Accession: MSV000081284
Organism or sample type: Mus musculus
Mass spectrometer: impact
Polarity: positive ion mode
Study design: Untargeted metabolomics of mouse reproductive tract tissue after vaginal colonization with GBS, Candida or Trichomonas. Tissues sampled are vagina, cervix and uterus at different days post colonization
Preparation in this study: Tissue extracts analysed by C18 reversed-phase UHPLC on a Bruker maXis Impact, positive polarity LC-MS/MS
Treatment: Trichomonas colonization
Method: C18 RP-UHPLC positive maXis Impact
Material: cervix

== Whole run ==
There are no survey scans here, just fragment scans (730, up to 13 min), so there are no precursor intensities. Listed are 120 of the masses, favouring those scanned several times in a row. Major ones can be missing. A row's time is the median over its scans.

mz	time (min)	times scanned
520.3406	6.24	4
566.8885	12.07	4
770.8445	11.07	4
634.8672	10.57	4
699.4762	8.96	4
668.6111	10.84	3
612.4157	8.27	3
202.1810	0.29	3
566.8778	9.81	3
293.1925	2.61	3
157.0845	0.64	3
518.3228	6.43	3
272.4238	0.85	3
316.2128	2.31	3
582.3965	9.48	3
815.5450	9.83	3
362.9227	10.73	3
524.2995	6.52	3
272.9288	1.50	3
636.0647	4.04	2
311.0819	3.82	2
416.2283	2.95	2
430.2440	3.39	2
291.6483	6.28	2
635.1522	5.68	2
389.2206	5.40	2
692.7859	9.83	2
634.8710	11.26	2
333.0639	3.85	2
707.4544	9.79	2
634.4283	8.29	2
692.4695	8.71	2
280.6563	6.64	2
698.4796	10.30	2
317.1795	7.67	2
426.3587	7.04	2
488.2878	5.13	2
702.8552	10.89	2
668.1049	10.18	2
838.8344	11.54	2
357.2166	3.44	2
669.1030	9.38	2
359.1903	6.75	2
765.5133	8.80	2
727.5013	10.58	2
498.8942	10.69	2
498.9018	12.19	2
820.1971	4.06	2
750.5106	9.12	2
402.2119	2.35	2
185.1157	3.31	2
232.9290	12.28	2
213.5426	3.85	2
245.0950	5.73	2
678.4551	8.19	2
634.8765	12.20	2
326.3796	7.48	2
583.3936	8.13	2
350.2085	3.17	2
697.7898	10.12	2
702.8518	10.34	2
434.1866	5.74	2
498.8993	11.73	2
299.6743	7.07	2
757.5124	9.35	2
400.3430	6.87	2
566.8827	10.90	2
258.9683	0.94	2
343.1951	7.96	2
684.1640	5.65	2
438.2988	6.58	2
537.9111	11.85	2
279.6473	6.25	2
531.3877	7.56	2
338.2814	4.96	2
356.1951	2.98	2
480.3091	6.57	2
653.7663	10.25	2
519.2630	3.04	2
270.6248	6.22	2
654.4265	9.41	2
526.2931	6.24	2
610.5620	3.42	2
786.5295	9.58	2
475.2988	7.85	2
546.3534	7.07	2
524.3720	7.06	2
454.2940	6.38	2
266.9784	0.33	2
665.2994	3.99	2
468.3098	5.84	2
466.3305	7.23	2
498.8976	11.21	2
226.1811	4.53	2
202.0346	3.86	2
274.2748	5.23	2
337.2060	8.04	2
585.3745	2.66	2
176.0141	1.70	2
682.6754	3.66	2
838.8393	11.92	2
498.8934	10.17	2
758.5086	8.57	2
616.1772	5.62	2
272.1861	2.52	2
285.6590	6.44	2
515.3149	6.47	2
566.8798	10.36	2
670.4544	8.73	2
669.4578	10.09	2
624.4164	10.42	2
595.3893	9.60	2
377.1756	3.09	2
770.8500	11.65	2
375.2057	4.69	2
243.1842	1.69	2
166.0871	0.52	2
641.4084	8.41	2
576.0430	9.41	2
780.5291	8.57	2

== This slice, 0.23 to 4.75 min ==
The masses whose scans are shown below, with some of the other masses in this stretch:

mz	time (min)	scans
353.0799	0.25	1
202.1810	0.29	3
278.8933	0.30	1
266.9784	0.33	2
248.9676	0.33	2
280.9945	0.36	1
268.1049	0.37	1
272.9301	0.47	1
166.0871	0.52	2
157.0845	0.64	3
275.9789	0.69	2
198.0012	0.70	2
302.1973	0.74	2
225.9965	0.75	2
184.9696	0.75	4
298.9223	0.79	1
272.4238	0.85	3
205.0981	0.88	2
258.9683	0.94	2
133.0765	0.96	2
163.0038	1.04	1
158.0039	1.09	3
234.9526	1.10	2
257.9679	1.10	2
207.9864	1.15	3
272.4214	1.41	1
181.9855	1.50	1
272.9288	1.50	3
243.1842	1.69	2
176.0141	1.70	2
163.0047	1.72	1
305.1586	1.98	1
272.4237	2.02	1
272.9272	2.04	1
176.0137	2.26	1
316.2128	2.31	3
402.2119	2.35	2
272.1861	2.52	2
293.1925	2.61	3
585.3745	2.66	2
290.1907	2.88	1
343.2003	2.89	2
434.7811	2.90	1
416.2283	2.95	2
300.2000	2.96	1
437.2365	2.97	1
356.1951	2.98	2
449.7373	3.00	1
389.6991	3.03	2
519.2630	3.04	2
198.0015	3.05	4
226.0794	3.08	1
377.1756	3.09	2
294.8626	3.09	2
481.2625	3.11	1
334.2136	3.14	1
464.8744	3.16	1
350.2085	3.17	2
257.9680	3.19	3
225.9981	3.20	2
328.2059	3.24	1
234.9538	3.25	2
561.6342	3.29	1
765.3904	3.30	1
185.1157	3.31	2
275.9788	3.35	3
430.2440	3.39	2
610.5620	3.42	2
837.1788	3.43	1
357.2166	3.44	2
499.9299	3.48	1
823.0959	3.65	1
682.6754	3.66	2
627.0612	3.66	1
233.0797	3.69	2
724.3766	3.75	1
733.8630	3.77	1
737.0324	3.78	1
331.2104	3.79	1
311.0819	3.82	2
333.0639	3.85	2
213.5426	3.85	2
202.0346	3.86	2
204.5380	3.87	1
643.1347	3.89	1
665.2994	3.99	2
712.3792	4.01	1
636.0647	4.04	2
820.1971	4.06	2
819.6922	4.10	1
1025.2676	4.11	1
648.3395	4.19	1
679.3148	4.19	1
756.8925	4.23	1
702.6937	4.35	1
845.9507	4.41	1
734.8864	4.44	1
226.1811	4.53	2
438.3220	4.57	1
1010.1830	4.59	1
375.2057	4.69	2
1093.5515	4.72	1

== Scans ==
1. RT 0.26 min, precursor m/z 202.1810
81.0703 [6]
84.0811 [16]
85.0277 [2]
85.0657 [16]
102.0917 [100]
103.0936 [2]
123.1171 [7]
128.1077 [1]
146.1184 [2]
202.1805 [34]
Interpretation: Putatively 4-Hydroxy-1-(2-hydroxyethyl)-2,2,6,6-tetramethylpiperidine (C11H23NO2, [M+H]+): CC1(C)CC(O)CC(C)(C)N1CCO.
Peaks: m/z 202.1805 C11H24NO2+ precursor; m/z 146.1184 C7H16NO2+; m/z 128.1077 C7H14NO+; m/z 123.1171 C9H15+; m/z 102.0917 C5H12NO+; m/z 85.0657 C5H9O+; m/z 84.0811 C5H10N+ tetrahydropyridinium (piperidine type); m/z 81.0703 C6H9+

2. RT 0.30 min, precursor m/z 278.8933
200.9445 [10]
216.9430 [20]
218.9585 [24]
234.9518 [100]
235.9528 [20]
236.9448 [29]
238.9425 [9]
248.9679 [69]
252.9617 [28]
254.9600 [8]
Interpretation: Likely inorganic or metal-containing ion.

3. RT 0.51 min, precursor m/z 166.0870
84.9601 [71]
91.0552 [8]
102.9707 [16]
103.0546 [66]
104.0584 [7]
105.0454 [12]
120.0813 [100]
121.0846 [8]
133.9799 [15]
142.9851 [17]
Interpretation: Phenylalanine, NC(Cc1ccccc1)C(=O)O; C9H11NO2, [M+H]+. No standard was run. Likely class: Carboxylic acids and derivatives.
Peaks: m/z 120.0813 C8H10N+ phenylalanine immonium; m/z 103.0546 C8H7+; m/z 91.0552 C7H7+ benzyl/tropylium
Ranked candidates for C9H11NO2 [M+H]+: Phenylalanine, NC(Cc1ccccc1)C(=O)O 0.91; something else 0.09

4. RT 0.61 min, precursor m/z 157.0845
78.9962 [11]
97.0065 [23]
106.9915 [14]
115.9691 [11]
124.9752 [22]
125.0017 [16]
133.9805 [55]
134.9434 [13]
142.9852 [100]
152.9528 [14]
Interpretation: Best ion formula, uncertain: C6H14NaO3+. The call may need more than this one scan. Much of the strong signal is not assigned to this ion.

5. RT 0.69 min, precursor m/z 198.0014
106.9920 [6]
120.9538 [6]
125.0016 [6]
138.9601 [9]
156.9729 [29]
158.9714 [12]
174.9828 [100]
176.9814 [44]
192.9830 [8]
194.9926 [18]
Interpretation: Likely inorganic or metal-containing ion.

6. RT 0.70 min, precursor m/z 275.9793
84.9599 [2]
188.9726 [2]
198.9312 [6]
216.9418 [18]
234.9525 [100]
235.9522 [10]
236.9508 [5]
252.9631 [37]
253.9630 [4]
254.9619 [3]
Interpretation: Likely inorganic or metal-containing ion.

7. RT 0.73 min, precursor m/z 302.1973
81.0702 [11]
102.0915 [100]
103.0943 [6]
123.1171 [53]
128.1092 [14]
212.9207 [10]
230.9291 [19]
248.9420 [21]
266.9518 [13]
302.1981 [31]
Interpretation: C15H28NO5+; most likely C15H27NO5 as [M+H]+. No structure assigned. This scan alone may not settle the call.
Peaks: m/z 302.1981 C15H28NO5+ precursor; m/z 123.1171 C9H15+; m/z 102.0915 C5H12NO+; m/z 81.0702 C6H9+

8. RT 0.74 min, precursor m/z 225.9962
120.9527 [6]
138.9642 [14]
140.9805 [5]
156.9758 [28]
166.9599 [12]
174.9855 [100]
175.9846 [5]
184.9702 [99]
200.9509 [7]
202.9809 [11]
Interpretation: Likely inorganic or metal-containing ion.

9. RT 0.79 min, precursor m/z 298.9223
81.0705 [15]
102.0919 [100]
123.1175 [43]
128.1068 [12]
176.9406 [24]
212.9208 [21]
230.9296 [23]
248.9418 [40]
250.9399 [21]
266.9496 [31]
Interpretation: Likely inorganic or metal-containing ion.

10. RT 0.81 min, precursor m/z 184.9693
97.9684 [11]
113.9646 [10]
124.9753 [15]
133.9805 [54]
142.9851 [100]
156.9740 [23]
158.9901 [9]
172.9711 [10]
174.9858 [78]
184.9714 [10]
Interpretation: Likely inorganic or metal-containing ion.

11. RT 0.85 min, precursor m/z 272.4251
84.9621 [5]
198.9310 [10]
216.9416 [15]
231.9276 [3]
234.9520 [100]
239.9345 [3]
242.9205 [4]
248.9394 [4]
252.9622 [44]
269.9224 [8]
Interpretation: Likely inorganic or metal-containing ion.

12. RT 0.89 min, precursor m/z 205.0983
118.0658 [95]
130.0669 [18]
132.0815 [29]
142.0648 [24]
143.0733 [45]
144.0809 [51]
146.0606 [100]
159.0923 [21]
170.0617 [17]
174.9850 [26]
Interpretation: C11H13N2O2+; most likely C11H12N2O2 as [M+H]+. No structure assigned.
Peaks: m/z 159.0923 C10H11N2+; m/z 146.0606 C9H8NO+; m/z 144.0809 C10H10N+; m/z 143.0733 C10H9N+•; m/z 142.0648 C10H8N+; m/z 132.0815 C9H10N+; m/z 118.0658 C8H8N+
Ranked candidates for C11H12N2O2 [M+H]+: Tryptophan, NC(Cc1c[nH]c2ccccc12)C(=O)O 0.22; something else 0.78

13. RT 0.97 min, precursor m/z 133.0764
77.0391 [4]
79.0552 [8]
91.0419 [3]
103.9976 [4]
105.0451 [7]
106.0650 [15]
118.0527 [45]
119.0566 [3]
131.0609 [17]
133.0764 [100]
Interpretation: [M+H]+ of C8H8N2, probably 5-Methylbenzimidazole, Cc1ccc2nc[nH]c2c1.
Peaks: m/z 133.0764 C8H9N2+ precursor; m/z 118.0527 C7H6N2+•; m/z 106.0650 C7H8N+; m/z 105.0451 C6H5N2+; m/z 79.0552 C6H7+; m/z 77.0391 C6H5+ phenyl
Ranked candidates for C8H8N2 [M+H]+: 5-Methylbenzimidazole, Cc1ccc2nc[nH]c2c1 0.71; 4-methyl-1H-benzimidazole, Cc1cccc2[nH]cnc12 0.08; something else 0.21

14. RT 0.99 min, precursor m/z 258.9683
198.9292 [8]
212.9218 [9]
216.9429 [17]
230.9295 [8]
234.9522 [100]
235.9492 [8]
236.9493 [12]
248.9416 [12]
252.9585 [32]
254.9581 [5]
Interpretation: Likely inorganic or metal-containing ion.

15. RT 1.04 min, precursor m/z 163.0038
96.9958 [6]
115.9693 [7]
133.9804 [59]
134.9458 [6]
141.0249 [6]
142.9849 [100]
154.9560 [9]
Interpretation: Likely inorganic or metal-containing ion.

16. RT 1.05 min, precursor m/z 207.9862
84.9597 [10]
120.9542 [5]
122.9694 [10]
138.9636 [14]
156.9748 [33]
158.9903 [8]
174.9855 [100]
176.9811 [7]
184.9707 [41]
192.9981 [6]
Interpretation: Likely inorganic or metal-containing ion.

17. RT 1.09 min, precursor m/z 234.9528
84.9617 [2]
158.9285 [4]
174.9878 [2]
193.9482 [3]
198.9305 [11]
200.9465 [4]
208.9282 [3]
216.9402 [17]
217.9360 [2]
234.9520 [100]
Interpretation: Likely inorganic or metal-containing ion.

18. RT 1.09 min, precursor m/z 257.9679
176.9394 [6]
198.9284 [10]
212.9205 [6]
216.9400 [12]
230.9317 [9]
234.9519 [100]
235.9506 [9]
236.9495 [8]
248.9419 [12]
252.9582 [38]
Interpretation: Likely inorganic or metal-containing ion.

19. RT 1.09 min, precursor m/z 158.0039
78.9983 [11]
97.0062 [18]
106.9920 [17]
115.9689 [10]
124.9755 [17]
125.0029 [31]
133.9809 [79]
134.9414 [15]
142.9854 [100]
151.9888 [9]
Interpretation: Likely inorganic or metal-containing ion.

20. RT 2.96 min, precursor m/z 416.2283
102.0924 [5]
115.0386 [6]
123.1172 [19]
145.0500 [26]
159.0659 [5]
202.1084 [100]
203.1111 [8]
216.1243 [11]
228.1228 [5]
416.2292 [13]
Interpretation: C20H34NO8+; most likely C20H33NO8 as [M+H]+. No structure assigned.
Peaks: m/z 416.2292 C20H34NO8+ precursor; m/z 228.1228 C11H18NO4+; m/z 216.1243 C10H18NO4+; m/z 202.1084 C9H16NO4+; m/z 159.0659 C7H11O4+; m/z 145.0500 C6H9O4+; m/z 123.1172 C9H15+; m/z 115.0386 C5H7O3+; m/z 102.0924 C5H12NO+
Ranked candidates for C20H33NO8 [M+H]+: COC(=O)CCC(=O)OC1CC(C)(C)N(CCOC(=O)CCC(=O)O)C(C)(C)C1 (in silico) 0.21; something else 0.79

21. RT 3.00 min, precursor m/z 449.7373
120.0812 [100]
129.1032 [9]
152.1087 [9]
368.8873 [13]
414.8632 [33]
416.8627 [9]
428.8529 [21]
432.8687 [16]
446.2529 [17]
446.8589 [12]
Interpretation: Fragments with one fitting formula: 129.1032 C6H13N2O+, 120.0812 C8H10N+. Commonly read as 120.0812 (phenylalanine immonium), though other structures fit.

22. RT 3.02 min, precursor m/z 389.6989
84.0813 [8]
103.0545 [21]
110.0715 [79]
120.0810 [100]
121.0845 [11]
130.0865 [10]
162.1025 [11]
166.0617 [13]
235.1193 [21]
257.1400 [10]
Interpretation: Fragments with one fitting formula: 162.1025 C9H12N3+, 120.0810 C8H10N+, 110.0715 C5H8N3+, 103.0545 C8H7+, 84.0813 C5H10N+. Commonly read as 120.0810 (phenylalanine immonium), 110.0715 (histidine immonium), though other structures fit.

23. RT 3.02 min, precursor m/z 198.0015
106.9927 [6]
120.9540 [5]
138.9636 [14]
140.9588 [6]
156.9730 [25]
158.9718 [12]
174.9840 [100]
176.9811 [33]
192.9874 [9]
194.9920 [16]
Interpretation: Likely inorganic or metal-containing ion.

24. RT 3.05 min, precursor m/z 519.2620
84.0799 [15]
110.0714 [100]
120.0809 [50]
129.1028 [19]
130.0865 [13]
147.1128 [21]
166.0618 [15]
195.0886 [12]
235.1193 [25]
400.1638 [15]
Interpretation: Fragments with one fitting formula: 147.1128 C6H15N2O2+, 129.1028 C6H13N2O+, 120.0809 C8H10N+, 110.0714 C5H8N3+. Commonly read as 120.0809 (phenylalanine immonium), 110.0714 (histidine immonium), though other structures fit.

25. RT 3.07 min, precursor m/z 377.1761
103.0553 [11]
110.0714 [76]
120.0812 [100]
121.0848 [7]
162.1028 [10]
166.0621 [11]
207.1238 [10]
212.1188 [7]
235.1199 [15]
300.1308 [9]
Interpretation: Fragments with one fitting formula: 162.1028 C9H12N3+, 120.0812 C8H10N+, 110.0714 C5H8N3+, 103.0553 C8H7+. Commonly read as 120.0812 (phenylalanine immonium), 110.0714 (histidine immonium), though other structures fit.

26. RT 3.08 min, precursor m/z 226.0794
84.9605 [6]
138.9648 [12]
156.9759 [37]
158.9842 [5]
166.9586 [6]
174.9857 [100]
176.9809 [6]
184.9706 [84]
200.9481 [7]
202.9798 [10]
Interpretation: Likely inorganic or metal-containing ion.

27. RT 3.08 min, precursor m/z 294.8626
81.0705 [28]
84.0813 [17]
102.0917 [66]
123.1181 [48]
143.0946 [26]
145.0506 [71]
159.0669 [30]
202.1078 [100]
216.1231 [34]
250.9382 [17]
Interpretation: Fragments with one fitting formula: 84.0813 C5H10N+, 81.0705 C6H9+. Commonly read as 84.0813 (lysine or pipecolate immonium), though other structures fit.

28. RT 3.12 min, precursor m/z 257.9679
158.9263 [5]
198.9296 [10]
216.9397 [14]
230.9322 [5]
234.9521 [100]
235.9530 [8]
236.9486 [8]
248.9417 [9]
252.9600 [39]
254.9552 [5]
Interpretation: Likely inorganic or metal-containing ion.

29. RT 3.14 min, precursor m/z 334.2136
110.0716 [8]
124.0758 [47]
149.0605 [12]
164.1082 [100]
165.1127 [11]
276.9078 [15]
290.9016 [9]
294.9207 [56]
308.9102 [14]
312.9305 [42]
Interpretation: C18H28N3O3+; most likely C18H27N3O3 as [M+H]+. No structure assigned. This scan alone may not settle the call.
Peaks: m/z 164.1082 C10H14NO+; m/z 149.0605 C9H9O2+; m/z 124.0758 C7H10NO+; m/z 110.0716 C5H8N3+

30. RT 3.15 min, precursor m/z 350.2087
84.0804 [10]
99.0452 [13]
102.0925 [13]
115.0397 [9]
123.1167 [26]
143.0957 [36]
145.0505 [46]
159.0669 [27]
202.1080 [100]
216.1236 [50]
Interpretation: C18H28N3O4+; most likely C18H27N3O4 as [M+H]+. No structure assigned. This scan alone may not settle the call.
Peaks: m/z 216.1236 C10H18NO4+; m/z 202.1080 C9H16NO4+; m/z 145.0505 C6H9O4+; m/z 123.1167 C9H15+; m/z 115.0397 C5H7O3+; m/z 102.0925 C5H12NO+; m/z 99.0452 C5H7O2+; m/z 84.0804 C5H10N+
Ranked candidates for C18H27N3O4 [M+H]+: Leu-Ala-Phe, CC(C)CC(N)C(=O)NC(C)C(=O)NC(Cc1ccccc1)C(=O)O 0.06; Phe-Ala-Ile, CCC(C)C(NC(=O)C(C)NC(=O)C(N)Cc1ccccc1)C(=O)O 0.06; Phe-Ile-Ala, CCC(C)C(NC(=O)C(N)Cc1ccccc1)C(=O)NC(C)C(=O)O 0.04; Ala-Phe-Leu, CC(C)CC(NC(=O)C(Cc1ccccc1)NC(=O)C(C)N)C(=O)O 0.04; Phe-Leu-Ala, CC(C)CC(NC(=O)C(N)Cc1ccccc1)C(=O)NC(C)C(=O)O 0.04; something else 0.76

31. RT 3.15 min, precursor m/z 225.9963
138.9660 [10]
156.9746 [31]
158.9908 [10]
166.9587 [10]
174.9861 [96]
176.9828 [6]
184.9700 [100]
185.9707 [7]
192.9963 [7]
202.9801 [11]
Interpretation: Likely inorganic or metal-containing ion.

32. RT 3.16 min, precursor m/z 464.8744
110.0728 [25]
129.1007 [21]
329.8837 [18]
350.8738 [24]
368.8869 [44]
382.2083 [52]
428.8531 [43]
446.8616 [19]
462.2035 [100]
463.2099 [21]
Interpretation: Likely inorganic or metal-containing ion. This scan alone may not settle the call.

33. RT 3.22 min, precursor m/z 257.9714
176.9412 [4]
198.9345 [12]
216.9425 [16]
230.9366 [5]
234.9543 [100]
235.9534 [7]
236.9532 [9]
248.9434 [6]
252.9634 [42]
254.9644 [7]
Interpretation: Likely inorganic or metal-containing ion.

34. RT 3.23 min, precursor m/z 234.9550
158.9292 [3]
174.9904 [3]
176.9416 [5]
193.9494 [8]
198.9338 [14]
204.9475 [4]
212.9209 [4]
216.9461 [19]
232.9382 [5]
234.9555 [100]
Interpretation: Likely inorganic or metal-containing ion.

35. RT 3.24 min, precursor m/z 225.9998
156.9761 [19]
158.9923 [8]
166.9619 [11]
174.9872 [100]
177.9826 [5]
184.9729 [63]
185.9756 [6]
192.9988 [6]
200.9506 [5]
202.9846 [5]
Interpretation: Likely inorganic or metal-containing ion.

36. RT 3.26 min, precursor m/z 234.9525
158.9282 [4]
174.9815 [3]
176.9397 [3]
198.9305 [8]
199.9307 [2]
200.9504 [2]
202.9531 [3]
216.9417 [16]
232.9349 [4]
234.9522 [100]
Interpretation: Likely inorganic or metal-containing ion.

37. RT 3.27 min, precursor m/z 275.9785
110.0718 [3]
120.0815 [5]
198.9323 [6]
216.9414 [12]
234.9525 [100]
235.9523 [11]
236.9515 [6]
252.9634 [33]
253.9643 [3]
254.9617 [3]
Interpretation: Likely inorganic or metal-containing ion.

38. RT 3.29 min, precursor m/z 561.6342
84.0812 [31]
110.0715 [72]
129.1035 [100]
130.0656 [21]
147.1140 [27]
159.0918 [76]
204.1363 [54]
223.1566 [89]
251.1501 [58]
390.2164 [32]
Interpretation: Fragments with one fitting formula: 159.0918 C10H11N2+, 130.0656 C9H8N+, 129.1035 C6H13N2O+, 110.0715 C5H8N3+, 84.0812 C5H10N+. Commonly read as 159.0918 (tryptophan immonium), 130.0656 (indole methylene), 110.0715 (histidine immonium), though other structures fit.

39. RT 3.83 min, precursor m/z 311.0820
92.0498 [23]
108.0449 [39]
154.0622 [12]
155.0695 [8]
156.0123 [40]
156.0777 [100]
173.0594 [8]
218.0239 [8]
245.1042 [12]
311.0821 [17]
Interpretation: Ion formula C12H15N4O4S+; adduct and structure open.
Peaks: m/z 311.0821 C12H15N4O4S+ precursor; m/z 245.1042 C12H13N4O2+; m/z 218.0239 C6H8N3O4S+; m/z 156.0777 C6H10N3O2+; m/z 156.0123 C6H6NO2S+; m/z 154.0622 C6H8N3O2+; m/z 108.0449 C6H6NO+; m/z 92.0498 C6H6N+

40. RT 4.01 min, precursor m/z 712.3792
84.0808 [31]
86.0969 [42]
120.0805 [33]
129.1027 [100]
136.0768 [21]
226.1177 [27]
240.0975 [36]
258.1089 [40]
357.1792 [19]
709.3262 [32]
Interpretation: Fragments with one fitting formula: 136.0768 C8H10NO+, 129.1027 C6H13N2O+, 120.0805 C8H10N+, 86.0969 C5H12N+, 84.0808 C5H10N+. Commonly read as 136.0768 (tyrosine immonium), 120.0805 (phenylalanine immonium), 86.0969 (leucine or isoleucine immonium), though other structures fit.

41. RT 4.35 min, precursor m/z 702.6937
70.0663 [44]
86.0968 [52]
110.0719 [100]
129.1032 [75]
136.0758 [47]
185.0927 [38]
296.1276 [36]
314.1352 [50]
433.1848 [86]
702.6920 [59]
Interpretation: Fragments with one fitting formula: 129.1032 C6H13N2O+, 86.0968 C5H12N+. Commonly read as 86.0968 (leucine or isoleucine immonium), though other structures fit.

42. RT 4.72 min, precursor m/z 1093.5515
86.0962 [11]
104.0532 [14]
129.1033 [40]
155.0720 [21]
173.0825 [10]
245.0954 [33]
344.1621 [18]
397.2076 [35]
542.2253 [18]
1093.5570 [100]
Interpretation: Fragments with one fitting formula: 129.1033 C6H13N2O+, 86.0962 C5H12N+. Commonly read as 86.0962 (leucine or isoleucine immonium), though other structures fit.

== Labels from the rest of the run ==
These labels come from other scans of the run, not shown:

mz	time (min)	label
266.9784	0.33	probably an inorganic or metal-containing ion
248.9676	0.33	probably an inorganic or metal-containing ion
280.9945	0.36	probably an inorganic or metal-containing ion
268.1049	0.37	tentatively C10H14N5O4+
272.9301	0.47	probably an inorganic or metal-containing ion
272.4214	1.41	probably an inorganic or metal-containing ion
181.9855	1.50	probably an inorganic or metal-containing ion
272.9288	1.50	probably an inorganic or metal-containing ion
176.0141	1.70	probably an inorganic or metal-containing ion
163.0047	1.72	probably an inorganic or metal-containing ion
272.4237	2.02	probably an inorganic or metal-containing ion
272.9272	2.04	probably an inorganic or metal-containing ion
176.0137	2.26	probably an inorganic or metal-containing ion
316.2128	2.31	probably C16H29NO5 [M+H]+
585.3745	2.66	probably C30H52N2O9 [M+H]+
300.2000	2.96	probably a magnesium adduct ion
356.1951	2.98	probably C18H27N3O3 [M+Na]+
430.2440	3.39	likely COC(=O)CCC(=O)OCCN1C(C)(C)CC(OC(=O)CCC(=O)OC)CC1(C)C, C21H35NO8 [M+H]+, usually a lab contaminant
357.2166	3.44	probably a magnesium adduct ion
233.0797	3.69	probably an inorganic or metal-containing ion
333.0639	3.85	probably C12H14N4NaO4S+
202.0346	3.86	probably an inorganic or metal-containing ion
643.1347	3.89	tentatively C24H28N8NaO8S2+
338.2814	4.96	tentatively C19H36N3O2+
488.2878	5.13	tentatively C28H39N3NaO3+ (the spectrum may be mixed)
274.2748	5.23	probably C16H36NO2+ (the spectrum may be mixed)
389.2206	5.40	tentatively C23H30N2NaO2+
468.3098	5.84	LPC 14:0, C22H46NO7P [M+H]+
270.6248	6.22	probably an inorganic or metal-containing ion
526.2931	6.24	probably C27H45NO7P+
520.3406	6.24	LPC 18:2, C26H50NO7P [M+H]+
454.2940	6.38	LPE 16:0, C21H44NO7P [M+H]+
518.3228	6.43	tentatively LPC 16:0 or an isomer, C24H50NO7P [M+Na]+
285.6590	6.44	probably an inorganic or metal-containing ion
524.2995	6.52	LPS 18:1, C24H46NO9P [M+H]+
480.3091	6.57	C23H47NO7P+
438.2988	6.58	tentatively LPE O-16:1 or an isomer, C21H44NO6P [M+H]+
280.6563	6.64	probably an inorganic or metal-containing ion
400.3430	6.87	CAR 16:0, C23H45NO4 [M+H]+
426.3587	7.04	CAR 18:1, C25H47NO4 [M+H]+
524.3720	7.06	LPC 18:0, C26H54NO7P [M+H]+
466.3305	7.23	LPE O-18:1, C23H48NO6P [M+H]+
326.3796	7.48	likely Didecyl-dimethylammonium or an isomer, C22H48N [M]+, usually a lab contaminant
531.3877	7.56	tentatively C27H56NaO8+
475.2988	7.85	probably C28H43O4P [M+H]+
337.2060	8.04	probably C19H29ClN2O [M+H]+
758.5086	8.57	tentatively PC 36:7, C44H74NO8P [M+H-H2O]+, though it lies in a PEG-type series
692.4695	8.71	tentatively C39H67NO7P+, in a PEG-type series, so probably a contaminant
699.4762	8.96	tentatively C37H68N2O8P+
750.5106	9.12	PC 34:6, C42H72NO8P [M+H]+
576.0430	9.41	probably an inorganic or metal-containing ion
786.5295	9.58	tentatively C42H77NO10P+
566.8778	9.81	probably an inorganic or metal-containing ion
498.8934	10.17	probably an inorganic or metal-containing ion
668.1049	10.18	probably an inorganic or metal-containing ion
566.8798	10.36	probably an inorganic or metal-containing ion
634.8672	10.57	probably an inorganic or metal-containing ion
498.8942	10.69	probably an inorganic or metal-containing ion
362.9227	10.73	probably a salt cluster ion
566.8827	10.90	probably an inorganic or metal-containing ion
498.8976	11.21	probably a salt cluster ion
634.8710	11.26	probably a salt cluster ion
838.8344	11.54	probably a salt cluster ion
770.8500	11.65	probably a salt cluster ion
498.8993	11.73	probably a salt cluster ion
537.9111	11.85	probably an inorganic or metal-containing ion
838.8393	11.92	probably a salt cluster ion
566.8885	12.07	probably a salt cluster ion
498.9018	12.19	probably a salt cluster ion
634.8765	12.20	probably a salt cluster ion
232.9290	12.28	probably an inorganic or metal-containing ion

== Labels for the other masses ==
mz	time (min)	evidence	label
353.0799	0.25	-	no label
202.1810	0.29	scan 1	putatively 4-Hydroxy-1-(2-hydroxyethyl)-2,2,6,6-tetramethylpiperidine, C11H23NO2 [M+H]+, usually a lab contaminant
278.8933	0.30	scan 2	probably an inorganic or metal-containing ion
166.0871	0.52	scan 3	Phenylalanine, C9H11NO2 [M+H]+
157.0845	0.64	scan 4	tentatively C6H14NaO3+ (the spectrum may be mixed)
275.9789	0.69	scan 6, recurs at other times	probably an inorganic or metal-containing ion (perhaps background, or a peak's tail)
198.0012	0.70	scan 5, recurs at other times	probably an inorganic or metal-containing ion (perhaps background, or a peak's tail)
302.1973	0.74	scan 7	probably C15H27NO5 [M+H]+
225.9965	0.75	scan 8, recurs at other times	probably an inorganic or metal-containing ion (perhaps background, or a peak's tail)
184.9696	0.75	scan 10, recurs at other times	probably an inorganic or metal-containing ion (perhaps background, or a peak's tail)
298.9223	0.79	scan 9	probably an inorganic or metal-containing ion
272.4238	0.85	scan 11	probably an inorganic or metal-containing ion
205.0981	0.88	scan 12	probably C11H12N2O2 [M+H]+
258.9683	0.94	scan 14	probably an inorganic or metal-containing ion
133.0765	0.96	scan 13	likely 5-Methylbenzimidazole, C8H8N2 [M+H]+
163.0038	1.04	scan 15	probably an inorganic or metal-containing ion
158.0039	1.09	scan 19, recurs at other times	probably an inorganic or metal-containing ion (perhaps background, or a peak's tail)
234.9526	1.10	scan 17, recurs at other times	probably an inorganic or metal-containing ion (perhaps background, or a peak's tail)
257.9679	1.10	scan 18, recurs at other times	probably an inorganic or metal-containing ion (perhaps background, or a peak's tail)
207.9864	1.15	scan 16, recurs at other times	probably an inorganic or metal-containing ion (perhaps background, or a peak's tail)
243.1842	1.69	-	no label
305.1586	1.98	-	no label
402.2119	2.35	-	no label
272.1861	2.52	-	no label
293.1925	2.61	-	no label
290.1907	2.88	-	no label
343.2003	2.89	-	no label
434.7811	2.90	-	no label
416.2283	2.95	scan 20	probably C20H33NO8 [M+H]+
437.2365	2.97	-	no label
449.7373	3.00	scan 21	no label
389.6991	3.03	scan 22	no label
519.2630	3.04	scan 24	no label
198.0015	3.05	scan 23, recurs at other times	probably an inorganic or metal-containing ion (perhaps background, or a peak's tail)
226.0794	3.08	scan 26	probably an inorganic or metal-containing ion
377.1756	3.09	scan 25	no label
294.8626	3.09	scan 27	no label
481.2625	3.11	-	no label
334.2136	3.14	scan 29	probably C18H27N3O3 [M+H]+
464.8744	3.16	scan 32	probably an inorganic or metal-containing ion
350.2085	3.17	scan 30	probably C18H27N3O4 [M+H]+
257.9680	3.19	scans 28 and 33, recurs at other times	probably an inorganic or metal-containing ion (perhaps background, or a peak's tail)
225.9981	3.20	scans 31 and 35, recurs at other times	probably an inorganic or metal-containing ion (perhaps background, or a peak's tail)
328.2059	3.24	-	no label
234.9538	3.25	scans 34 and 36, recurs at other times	probably an inorganic or metal-containing ion (perhaps background, or a peak's tail)
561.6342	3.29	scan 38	no label
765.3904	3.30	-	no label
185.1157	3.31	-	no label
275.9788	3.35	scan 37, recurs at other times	probably an inorganic or metal-containing ion (perhaps background, or a peak's tail)
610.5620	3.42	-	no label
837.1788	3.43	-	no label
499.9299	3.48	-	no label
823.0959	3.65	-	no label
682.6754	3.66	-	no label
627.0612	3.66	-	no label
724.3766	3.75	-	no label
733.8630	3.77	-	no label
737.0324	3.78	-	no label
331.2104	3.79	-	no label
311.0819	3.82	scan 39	C12H15N4O4S+
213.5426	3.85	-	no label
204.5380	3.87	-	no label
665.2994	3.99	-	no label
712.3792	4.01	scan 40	no label
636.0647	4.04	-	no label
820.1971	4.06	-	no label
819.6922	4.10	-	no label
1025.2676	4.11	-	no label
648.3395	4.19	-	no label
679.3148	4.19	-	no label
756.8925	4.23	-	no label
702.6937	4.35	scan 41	no label
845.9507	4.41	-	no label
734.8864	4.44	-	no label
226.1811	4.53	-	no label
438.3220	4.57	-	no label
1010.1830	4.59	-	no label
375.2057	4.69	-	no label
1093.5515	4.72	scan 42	no label
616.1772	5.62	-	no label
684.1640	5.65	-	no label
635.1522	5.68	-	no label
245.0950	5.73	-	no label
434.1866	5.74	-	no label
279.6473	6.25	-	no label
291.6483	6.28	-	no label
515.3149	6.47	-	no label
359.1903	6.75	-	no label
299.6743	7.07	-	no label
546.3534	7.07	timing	probably [M+Na]+ of the molecule that gives 524.3720 (LPC 18:0)
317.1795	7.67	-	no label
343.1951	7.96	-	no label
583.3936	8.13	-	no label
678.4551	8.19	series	probably an ethoxylated polymer, in a series with steps of C2H4O
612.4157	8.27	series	probably an ethoxylated polymer, in a series with steps of C2H4O
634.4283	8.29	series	probably an ethoxylated polymer, in a series with steps of C2H4O
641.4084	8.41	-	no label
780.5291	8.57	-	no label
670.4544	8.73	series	probably an ethoxylated polymer, in a series with steps of C2H4O
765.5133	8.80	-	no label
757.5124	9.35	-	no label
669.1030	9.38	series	probably an ethoxylated polymer, in a series with steps of C2H4O
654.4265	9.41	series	probably an ethoxylated polymer, in a series with steps of C2H4O
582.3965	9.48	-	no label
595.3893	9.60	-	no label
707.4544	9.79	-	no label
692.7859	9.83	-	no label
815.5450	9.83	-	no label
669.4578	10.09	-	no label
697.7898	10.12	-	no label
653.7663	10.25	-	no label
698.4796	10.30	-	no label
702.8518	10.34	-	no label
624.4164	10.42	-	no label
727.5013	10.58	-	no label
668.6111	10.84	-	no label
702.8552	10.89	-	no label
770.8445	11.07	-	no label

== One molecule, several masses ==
- At 7.06 min, 2 masses probably come from one molecule, LPC 18:0 (C26H54NO7P): 524.3720 [M+H]+ and 546.3534 [M+Na]+.